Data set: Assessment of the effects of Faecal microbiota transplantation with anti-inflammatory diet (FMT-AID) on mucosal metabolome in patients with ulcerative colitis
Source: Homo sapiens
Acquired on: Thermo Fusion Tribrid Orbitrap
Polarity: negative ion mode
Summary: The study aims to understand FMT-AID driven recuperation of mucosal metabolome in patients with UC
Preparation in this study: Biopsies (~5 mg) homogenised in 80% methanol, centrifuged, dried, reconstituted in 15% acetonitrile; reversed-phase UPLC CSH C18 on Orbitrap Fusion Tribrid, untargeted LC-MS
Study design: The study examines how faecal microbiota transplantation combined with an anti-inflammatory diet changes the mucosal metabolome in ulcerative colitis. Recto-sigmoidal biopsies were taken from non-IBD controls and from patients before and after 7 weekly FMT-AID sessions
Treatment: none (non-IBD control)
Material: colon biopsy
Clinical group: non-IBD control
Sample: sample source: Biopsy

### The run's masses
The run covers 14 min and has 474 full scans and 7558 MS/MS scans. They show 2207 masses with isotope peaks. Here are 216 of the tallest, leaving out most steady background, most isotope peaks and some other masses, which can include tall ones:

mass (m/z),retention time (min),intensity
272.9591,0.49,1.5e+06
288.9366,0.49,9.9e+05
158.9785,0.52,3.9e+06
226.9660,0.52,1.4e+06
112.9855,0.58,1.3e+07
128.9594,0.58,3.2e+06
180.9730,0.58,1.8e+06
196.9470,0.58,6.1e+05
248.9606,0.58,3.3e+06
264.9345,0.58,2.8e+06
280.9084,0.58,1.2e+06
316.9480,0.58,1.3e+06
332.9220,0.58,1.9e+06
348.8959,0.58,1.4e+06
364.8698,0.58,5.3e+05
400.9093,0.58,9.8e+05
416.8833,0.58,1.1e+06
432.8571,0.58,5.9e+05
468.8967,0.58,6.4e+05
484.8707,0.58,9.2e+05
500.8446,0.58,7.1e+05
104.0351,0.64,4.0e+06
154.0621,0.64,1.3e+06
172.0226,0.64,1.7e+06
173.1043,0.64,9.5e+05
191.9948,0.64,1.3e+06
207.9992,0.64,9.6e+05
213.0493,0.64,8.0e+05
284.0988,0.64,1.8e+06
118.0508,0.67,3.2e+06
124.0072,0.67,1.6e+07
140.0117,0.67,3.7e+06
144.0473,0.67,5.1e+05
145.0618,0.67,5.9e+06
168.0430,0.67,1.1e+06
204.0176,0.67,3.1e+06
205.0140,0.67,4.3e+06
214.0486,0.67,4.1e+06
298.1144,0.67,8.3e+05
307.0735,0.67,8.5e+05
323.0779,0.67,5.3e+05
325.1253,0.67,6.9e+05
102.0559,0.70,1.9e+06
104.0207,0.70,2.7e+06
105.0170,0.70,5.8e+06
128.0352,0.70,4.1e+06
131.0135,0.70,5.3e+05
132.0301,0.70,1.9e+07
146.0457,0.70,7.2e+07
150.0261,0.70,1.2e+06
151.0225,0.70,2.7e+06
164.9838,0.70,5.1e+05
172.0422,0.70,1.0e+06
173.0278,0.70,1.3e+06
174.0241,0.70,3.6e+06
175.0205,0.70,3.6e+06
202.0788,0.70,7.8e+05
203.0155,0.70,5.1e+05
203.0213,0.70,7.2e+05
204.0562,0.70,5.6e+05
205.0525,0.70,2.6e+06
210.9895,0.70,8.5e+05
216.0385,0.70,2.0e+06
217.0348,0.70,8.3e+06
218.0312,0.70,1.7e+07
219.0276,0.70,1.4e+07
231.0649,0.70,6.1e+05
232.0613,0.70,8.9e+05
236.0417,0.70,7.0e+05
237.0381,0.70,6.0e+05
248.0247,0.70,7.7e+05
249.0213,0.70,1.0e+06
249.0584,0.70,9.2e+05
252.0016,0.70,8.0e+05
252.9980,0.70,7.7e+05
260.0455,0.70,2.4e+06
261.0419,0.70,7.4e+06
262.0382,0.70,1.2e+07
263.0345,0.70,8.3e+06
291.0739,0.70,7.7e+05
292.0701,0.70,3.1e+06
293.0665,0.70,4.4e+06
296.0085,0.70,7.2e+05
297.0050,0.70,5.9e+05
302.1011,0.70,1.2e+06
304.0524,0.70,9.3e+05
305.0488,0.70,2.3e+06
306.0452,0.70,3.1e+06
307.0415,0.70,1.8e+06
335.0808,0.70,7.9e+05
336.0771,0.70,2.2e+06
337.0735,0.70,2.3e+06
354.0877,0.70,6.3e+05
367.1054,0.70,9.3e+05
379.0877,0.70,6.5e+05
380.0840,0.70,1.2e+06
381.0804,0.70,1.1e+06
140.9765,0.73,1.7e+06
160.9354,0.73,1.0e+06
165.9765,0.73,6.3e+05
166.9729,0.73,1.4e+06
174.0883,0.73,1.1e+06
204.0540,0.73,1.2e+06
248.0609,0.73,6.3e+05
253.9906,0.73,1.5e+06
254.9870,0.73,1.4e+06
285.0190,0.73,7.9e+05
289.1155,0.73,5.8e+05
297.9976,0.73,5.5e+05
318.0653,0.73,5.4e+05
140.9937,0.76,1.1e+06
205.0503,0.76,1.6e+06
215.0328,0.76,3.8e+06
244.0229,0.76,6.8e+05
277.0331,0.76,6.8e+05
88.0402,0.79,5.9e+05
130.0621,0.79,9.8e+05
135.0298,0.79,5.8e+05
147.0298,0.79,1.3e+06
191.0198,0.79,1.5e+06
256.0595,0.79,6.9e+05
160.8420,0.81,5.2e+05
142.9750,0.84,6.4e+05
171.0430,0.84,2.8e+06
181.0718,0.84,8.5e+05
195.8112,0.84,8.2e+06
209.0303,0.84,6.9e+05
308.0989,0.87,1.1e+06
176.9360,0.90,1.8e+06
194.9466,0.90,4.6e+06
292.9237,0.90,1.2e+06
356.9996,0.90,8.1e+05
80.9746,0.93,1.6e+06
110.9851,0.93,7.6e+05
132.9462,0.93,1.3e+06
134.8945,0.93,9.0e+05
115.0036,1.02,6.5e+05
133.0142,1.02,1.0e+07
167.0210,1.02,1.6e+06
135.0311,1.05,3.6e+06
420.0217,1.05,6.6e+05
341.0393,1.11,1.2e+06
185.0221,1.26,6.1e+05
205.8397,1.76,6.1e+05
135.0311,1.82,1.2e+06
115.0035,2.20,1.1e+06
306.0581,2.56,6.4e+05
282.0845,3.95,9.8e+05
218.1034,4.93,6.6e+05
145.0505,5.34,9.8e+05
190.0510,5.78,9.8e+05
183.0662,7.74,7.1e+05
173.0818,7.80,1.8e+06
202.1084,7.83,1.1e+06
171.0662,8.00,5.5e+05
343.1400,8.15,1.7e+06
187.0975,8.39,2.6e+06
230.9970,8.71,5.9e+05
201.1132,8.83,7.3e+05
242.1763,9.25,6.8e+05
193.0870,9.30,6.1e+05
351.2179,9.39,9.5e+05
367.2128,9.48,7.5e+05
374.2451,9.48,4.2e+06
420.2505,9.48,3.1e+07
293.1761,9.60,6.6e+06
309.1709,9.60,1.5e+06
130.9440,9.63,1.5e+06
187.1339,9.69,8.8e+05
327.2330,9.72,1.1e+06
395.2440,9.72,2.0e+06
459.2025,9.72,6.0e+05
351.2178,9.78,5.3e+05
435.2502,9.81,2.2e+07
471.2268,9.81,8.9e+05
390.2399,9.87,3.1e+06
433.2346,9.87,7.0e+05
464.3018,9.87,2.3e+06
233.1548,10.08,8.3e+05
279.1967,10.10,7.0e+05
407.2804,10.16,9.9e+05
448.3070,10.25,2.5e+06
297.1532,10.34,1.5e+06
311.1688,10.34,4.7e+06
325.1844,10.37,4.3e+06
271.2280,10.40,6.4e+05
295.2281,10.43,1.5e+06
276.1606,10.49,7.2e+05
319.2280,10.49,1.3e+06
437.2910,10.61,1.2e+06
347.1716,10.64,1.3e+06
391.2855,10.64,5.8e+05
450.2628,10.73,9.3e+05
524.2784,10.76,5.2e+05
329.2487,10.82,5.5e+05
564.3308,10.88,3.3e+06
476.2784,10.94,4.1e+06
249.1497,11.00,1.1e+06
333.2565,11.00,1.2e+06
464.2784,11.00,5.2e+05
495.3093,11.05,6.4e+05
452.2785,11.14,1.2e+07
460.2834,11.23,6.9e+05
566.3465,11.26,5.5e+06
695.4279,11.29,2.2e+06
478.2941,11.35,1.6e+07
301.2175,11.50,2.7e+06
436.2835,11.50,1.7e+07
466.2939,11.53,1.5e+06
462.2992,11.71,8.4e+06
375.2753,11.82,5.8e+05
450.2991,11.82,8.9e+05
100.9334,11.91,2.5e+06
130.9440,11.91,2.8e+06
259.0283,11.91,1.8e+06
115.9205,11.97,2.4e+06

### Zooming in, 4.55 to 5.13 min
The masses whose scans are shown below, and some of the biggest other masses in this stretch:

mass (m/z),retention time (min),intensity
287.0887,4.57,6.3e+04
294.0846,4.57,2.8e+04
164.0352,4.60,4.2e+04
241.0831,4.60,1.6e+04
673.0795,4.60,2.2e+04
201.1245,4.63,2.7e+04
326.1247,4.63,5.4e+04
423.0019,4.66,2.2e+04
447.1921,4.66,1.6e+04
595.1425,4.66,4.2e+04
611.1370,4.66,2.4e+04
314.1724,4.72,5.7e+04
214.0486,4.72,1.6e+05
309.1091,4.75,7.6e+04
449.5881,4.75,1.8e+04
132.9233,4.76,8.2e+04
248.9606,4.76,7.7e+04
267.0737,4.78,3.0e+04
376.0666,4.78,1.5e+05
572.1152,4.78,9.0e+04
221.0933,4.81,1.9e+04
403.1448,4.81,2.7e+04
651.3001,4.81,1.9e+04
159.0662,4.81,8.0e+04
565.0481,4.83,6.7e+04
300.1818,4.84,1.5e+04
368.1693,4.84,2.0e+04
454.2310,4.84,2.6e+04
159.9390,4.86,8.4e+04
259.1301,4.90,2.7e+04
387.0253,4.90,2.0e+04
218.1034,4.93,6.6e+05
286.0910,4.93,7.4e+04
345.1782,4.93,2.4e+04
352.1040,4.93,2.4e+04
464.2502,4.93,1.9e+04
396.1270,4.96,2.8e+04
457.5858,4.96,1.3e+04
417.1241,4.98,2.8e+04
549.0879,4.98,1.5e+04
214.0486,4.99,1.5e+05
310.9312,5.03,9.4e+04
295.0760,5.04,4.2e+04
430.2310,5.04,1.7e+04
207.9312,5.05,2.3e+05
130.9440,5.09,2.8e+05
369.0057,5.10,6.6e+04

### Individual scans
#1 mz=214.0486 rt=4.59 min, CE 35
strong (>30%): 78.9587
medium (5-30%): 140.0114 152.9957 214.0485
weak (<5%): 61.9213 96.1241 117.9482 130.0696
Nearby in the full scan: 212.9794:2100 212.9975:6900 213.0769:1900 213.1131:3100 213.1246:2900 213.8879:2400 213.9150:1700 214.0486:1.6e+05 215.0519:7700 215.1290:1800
The ion is C5H13NO6P-.
Annotated peaks: 214.0485 = C5H13NO6P- (precursor); 152.9957 = C3H6O5P- (C2H7NO lost); 140.0114 = C2H7NO4P- (C3H6O2 lost); 78.9587 = O3P-

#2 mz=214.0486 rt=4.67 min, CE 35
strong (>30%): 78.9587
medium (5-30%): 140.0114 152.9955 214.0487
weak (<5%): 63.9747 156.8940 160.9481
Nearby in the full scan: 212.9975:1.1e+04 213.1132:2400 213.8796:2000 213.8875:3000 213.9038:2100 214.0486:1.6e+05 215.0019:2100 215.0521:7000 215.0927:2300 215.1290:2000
The ion is C5H13NO6P-.
Annotated peaks: 214.0487 = C5H13NO6P- (precursor); 152.9955 = C3H6O5P- (C2H7NO lost); 140.0114 = C2H7NO4P- (C3H6O2 lost); 78.9587 = O3P-

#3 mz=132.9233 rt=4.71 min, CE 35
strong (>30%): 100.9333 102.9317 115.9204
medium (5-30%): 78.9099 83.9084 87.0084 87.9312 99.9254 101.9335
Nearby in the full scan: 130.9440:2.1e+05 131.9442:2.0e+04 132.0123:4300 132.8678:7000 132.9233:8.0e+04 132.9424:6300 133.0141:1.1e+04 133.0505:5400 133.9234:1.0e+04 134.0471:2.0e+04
Likely inorganic or metal-containing ion.

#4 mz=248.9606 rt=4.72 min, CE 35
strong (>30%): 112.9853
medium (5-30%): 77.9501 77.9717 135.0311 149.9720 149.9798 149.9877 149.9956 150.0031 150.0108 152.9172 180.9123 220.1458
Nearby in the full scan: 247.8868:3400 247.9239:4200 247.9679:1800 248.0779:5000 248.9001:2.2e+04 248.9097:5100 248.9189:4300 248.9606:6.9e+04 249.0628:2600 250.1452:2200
Likely inorganic or metal-containing ion.

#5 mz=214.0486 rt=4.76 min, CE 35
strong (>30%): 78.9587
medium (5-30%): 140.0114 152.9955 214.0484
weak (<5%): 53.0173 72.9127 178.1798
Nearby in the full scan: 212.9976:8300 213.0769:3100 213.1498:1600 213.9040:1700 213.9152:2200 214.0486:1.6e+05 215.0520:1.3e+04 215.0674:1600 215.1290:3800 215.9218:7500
The ion is C5H13NO6P-.
Annotated peaks: 214.0484 = C5H13NO6P- (precursor); 152.9955 = C3H6O5P- (C2H7NO lost); 140.0114 = C2H7NO4P- (C3H6O2 lost); 78.9587 = O3P-

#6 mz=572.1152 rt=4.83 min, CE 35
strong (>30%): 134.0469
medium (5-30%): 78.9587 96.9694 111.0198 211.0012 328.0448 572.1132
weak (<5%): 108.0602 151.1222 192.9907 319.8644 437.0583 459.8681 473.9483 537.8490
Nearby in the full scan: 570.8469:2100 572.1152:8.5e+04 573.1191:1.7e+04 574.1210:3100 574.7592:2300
Ion C19H23N7O12P-, likely [M-H]- of C19H24N7O12P; structure open.
Ranked candidates for C19H24N7O12P [M-H]-: Nc1ncnc2c1ncn2C1OC(CO)C(OP(=O)(O)OCC2OC(n3ccc(=O)[nH]c3=O)C(O)C2O)C1O, p=48%; Uridylyladenosine, Nc1ncnc2c1ncn2C1OC(COP(=O)(O)OC2C(CO)OC(n3ccc(=O)[nH]c3=O)C2O)C(O)C1O, p=15%; Nc1ncnc2c1ncn2C1OC(CO)C(O)C1OP(=O)(O)OCC1OC(n2ccc(=O)[nH]c2=O)C(O)C1O, p=7%; Nc1ncnc2c1ncn2C1OC(COP(=O)(O)OC2C(O)C(CO)OC2n2ccc(O)nc2=O)C(O)C1O, p=5%; not listed, p=25%
Annotated peaks: 572.1132 = C19H23N7O12P- (precursor); 134.0469 = C5H4N5-; 111.0198 = C4H3N2O2-; 96.9694 = H2O4P-; 78.9587 = O3P-

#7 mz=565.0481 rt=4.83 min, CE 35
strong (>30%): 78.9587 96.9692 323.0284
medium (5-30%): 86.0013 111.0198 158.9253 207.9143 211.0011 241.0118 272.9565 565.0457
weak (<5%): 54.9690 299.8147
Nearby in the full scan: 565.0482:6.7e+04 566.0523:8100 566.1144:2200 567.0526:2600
Uridine diphosphate glucose, C15H24N2O17P2, [M-H]-, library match (level 2). SMILES O=c1nc(O)ccn1C1OC(COP(=O)(O)OP(=O)(O)OC2OC(CO)C(O)C(O)C2O)C(O)C1O A positional isomer or stereoisomer could give the same spectrum.
Annotated peaks: 565.0457 = C15H23N2O17P2- (precursor); 272.9565 = C5H7O9P2-; 241.0118 = C6H10O8P-; 211.0011 = C5H8O7P-; 111.0198 = C4H3N2O2-; 96.9692 = H2O4P-; 78.9587 = O3P-

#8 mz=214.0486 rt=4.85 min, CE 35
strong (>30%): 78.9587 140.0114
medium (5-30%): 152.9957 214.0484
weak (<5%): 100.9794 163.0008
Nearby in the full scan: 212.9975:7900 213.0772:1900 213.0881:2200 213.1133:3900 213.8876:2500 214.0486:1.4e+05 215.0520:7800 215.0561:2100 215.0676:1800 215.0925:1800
The ion is C5H13NO6P-.
Annotated peaks: 214.0484 = C5H13NO6P- (precursor); 152.9957 = C3H6O5P- (C2H7NO lost); 140.0114 = C2H7NO4P- (C3H6O2 lost); 78.9587 = O3P-

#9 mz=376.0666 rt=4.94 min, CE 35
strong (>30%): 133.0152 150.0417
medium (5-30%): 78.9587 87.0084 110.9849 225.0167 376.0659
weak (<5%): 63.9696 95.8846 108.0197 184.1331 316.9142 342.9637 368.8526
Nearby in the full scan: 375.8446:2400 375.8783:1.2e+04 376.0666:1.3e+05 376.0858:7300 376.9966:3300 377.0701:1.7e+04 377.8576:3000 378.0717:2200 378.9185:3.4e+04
[M-H]- of C11H16N5O8P; a weak lead is COP(=O)(O)OC1C(CO)OC(n2cnc3c(=O)[nH]c(N)nc32)C1O or something close to it. Class: Purine nucleotides.
Ranked candidates for C11H16N5O8P [M-H]-: COP(=O)(O)OC1C(CO)OC(n2cnc3c(=O)[nH]c(N)nc32)C1O, p=21%; COP(=O)(O)OCC1OC(n2cnc3c(=O)[nH]c(N)nc32)C(O)C1O, p=9%; not listed, p=70%
Annotated peaks: 376.0659 = C11H15N5O8P- (precursor); 225.0167 = C6H10O7P-; 150.0417 = C5H4N5O-; 110.9849 = CH4O4P-; 87.0084 = C3H3O3-; 78.9587 = O3P-

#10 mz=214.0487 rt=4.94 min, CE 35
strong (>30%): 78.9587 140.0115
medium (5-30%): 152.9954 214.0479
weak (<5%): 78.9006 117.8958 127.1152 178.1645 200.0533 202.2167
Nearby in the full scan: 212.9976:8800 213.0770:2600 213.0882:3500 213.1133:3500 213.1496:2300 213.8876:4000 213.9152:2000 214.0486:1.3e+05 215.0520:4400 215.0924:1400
The ion is C5H13NO6P-.
Annotated peaks: 214.0479 = C5H13NO6P- (precursor); 152.9954 = C3H6O5P- (C2H7NO lost); 140.0115 = C2H7NO4P- (C3H6O2 lost); 78.9587 = O3P-

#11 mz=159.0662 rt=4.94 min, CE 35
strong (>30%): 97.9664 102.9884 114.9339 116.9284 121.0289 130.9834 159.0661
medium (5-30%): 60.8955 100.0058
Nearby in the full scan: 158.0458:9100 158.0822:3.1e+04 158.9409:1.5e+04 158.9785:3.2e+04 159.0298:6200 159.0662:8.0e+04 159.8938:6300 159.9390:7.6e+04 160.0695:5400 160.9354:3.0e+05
The ion is C7H11O4-. This scan alone may not settle the call. Some main peaks are unassigned, so the spectrum may be mixed.

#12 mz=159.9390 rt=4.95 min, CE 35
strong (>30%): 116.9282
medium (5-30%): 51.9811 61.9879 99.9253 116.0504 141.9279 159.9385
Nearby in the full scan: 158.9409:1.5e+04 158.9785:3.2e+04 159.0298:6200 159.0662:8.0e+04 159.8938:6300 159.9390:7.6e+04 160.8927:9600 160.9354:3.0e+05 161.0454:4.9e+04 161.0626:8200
Likely inorganic or metal-containing ion.

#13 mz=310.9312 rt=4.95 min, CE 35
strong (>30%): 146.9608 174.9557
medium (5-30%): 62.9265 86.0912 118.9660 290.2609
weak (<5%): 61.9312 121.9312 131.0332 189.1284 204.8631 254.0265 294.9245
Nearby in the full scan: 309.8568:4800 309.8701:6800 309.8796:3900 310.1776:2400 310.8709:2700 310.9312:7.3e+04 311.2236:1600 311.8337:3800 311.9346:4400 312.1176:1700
Likely inorganic or metal-containing ion.

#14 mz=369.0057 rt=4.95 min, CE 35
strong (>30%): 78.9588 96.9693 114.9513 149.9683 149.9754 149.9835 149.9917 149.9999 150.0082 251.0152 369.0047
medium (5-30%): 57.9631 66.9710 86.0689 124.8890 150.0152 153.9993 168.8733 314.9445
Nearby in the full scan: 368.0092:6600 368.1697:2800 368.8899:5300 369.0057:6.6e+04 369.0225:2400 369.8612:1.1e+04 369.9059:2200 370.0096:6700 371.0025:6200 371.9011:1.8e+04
Likely inorganic or metal-containing ion.

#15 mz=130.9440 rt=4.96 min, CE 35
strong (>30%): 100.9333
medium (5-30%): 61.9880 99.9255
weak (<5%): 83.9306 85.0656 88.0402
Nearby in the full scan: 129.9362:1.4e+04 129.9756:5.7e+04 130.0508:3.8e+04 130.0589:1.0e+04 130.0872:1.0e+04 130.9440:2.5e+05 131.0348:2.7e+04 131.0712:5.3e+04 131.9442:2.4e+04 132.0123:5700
Likely inorganic or metal-containing ion.

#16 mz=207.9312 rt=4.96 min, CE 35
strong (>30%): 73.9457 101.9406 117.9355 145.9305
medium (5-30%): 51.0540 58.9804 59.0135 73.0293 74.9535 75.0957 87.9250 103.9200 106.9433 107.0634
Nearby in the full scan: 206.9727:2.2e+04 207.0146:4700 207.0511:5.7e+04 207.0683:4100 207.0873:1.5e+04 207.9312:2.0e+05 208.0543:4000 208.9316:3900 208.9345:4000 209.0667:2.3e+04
Likely inorganic or metal-containing ion.

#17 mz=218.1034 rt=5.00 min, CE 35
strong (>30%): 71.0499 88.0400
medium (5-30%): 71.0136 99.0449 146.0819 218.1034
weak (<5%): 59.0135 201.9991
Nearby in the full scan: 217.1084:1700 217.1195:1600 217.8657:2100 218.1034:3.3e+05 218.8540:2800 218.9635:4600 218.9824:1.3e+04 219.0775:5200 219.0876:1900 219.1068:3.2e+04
pantothenic acid, C9H17NO5, [M-H]-, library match (level 2). SMILES CC(C)(CO)C(O)C(=O)NCCC(=O)O No standard was run, so an isomer is possible.
Annotated peaks: 218.1034 = C9H16NO5- (precursor); 146.0819 = C6H12NO3- (C3H4O2 lost); 99.0449 = C5H7O2-; 88.0400 = C3H6NO2-; 71.0499 = C4H7O-; 71.0136 = C3H3O2-; 59.0135 = C2H3O2- acetate or sugar cross-ring ion

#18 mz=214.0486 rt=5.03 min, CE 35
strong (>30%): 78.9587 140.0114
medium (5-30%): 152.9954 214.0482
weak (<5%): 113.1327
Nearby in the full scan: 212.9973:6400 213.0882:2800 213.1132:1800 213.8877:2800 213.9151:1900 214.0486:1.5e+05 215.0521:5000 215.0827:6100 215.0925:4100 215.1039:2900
The ion is C5H13NO6P-. Class: Glycerophospholipids.
Annotated peaks: 214.0482 = C5H13NO6P- (precursor); 152.9954 = C3H6O5P- (C2H7NO lost); 140.0114 = C2H7NO4P- (C3H6O2 lost); 78.9587 = O3P-

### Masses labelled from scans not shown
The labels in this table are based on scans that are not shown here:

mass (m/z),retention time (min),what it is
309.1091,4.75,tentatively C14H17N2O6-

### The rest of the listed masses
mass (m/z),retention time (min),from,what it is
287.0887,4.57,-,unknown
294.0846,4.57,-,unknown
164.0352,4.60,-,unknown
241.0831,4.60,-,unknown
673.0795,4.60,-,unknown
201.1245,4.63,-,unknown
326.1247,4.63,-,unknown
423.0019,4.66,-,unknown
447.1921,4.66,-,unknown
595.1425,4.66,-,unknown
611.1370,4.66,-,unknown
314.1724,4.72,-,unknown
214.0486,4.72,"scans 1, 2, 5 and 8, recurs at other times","C5H13NO6P- (perhaps background, or a peak's tail)"
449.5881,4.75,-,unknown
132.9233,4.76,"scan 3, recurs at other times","probably an inorganic or metal-containing ion (perhaps background, or a peak's tail)"
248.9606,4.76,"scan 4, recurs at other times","probably an inorganic or metal-containing ion (perhaps background, or a peak's tail)"
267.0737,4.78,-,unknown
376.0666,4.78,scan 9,"tentatively COP(=O)(O)OC1C(CO)OC(n2cnc3c(=O)[nH]c(N)nc32)C1O or an isomer, C11H16N5O8P [M-H]-"
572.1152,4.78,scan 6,probably C19H24N7O12P [M-H]-
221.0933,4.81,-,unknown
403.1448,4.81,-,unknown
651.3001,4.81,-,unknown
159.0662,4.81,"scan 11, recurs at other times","probably C7H11O4- (the spectrum may be mixed) (perhaps background, or a peak's tail)"
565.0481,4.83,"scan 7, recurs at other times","putatively Uridine diphosphate glucose or an isomer, C15H24N2O17P2 [M-H]- (perhaps background, or a peak's tail)"
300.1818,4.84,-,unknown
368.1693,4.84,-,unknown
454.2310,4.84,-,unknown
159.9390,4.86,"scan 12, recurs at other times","probably an inorganic or metal-containing ion (perhaps background, or a peak's tail)"
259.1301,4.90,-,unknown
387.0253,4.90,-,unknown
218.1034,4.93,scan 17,"putatively pantothenic acid, C9H17NO5 [M-H]-"
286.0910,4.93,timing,probably [M-H+HCOONa]- of the molecule that gives 218.1034 (putatively pantothenic acid)
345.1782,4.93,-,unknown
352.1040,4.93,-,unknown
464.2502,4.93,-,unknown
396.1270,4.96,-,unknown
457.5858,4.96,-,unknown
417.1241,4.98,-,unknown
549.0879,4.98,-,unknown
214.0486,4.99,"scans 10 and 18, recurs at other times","C5H13NO6P- (perhaps background, or a peak's tail)"
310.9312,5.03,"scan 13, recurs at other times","probably an inorganic or metal-containing ion (perhaps background, or a peak's tail)"
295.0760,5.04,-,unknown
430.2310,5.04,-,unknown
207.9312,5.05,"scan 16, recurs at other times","probably an inorganic or metal-containing ion (perhaps background, or a peak's tail)"
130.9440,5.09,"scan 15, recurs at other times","probably an inorganic or metal-containing ion (perhaps background, or a peak's tail)"
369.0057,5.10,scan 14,probably an inorganic or metal-containing ion

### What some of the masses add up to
- At 4.93 min, 2 masses probably come from one molecule, putatively pantothenic acid (C9H17NO5): 218.1034 [M-H]- and 286.0910 [M-H+HCOONa]-.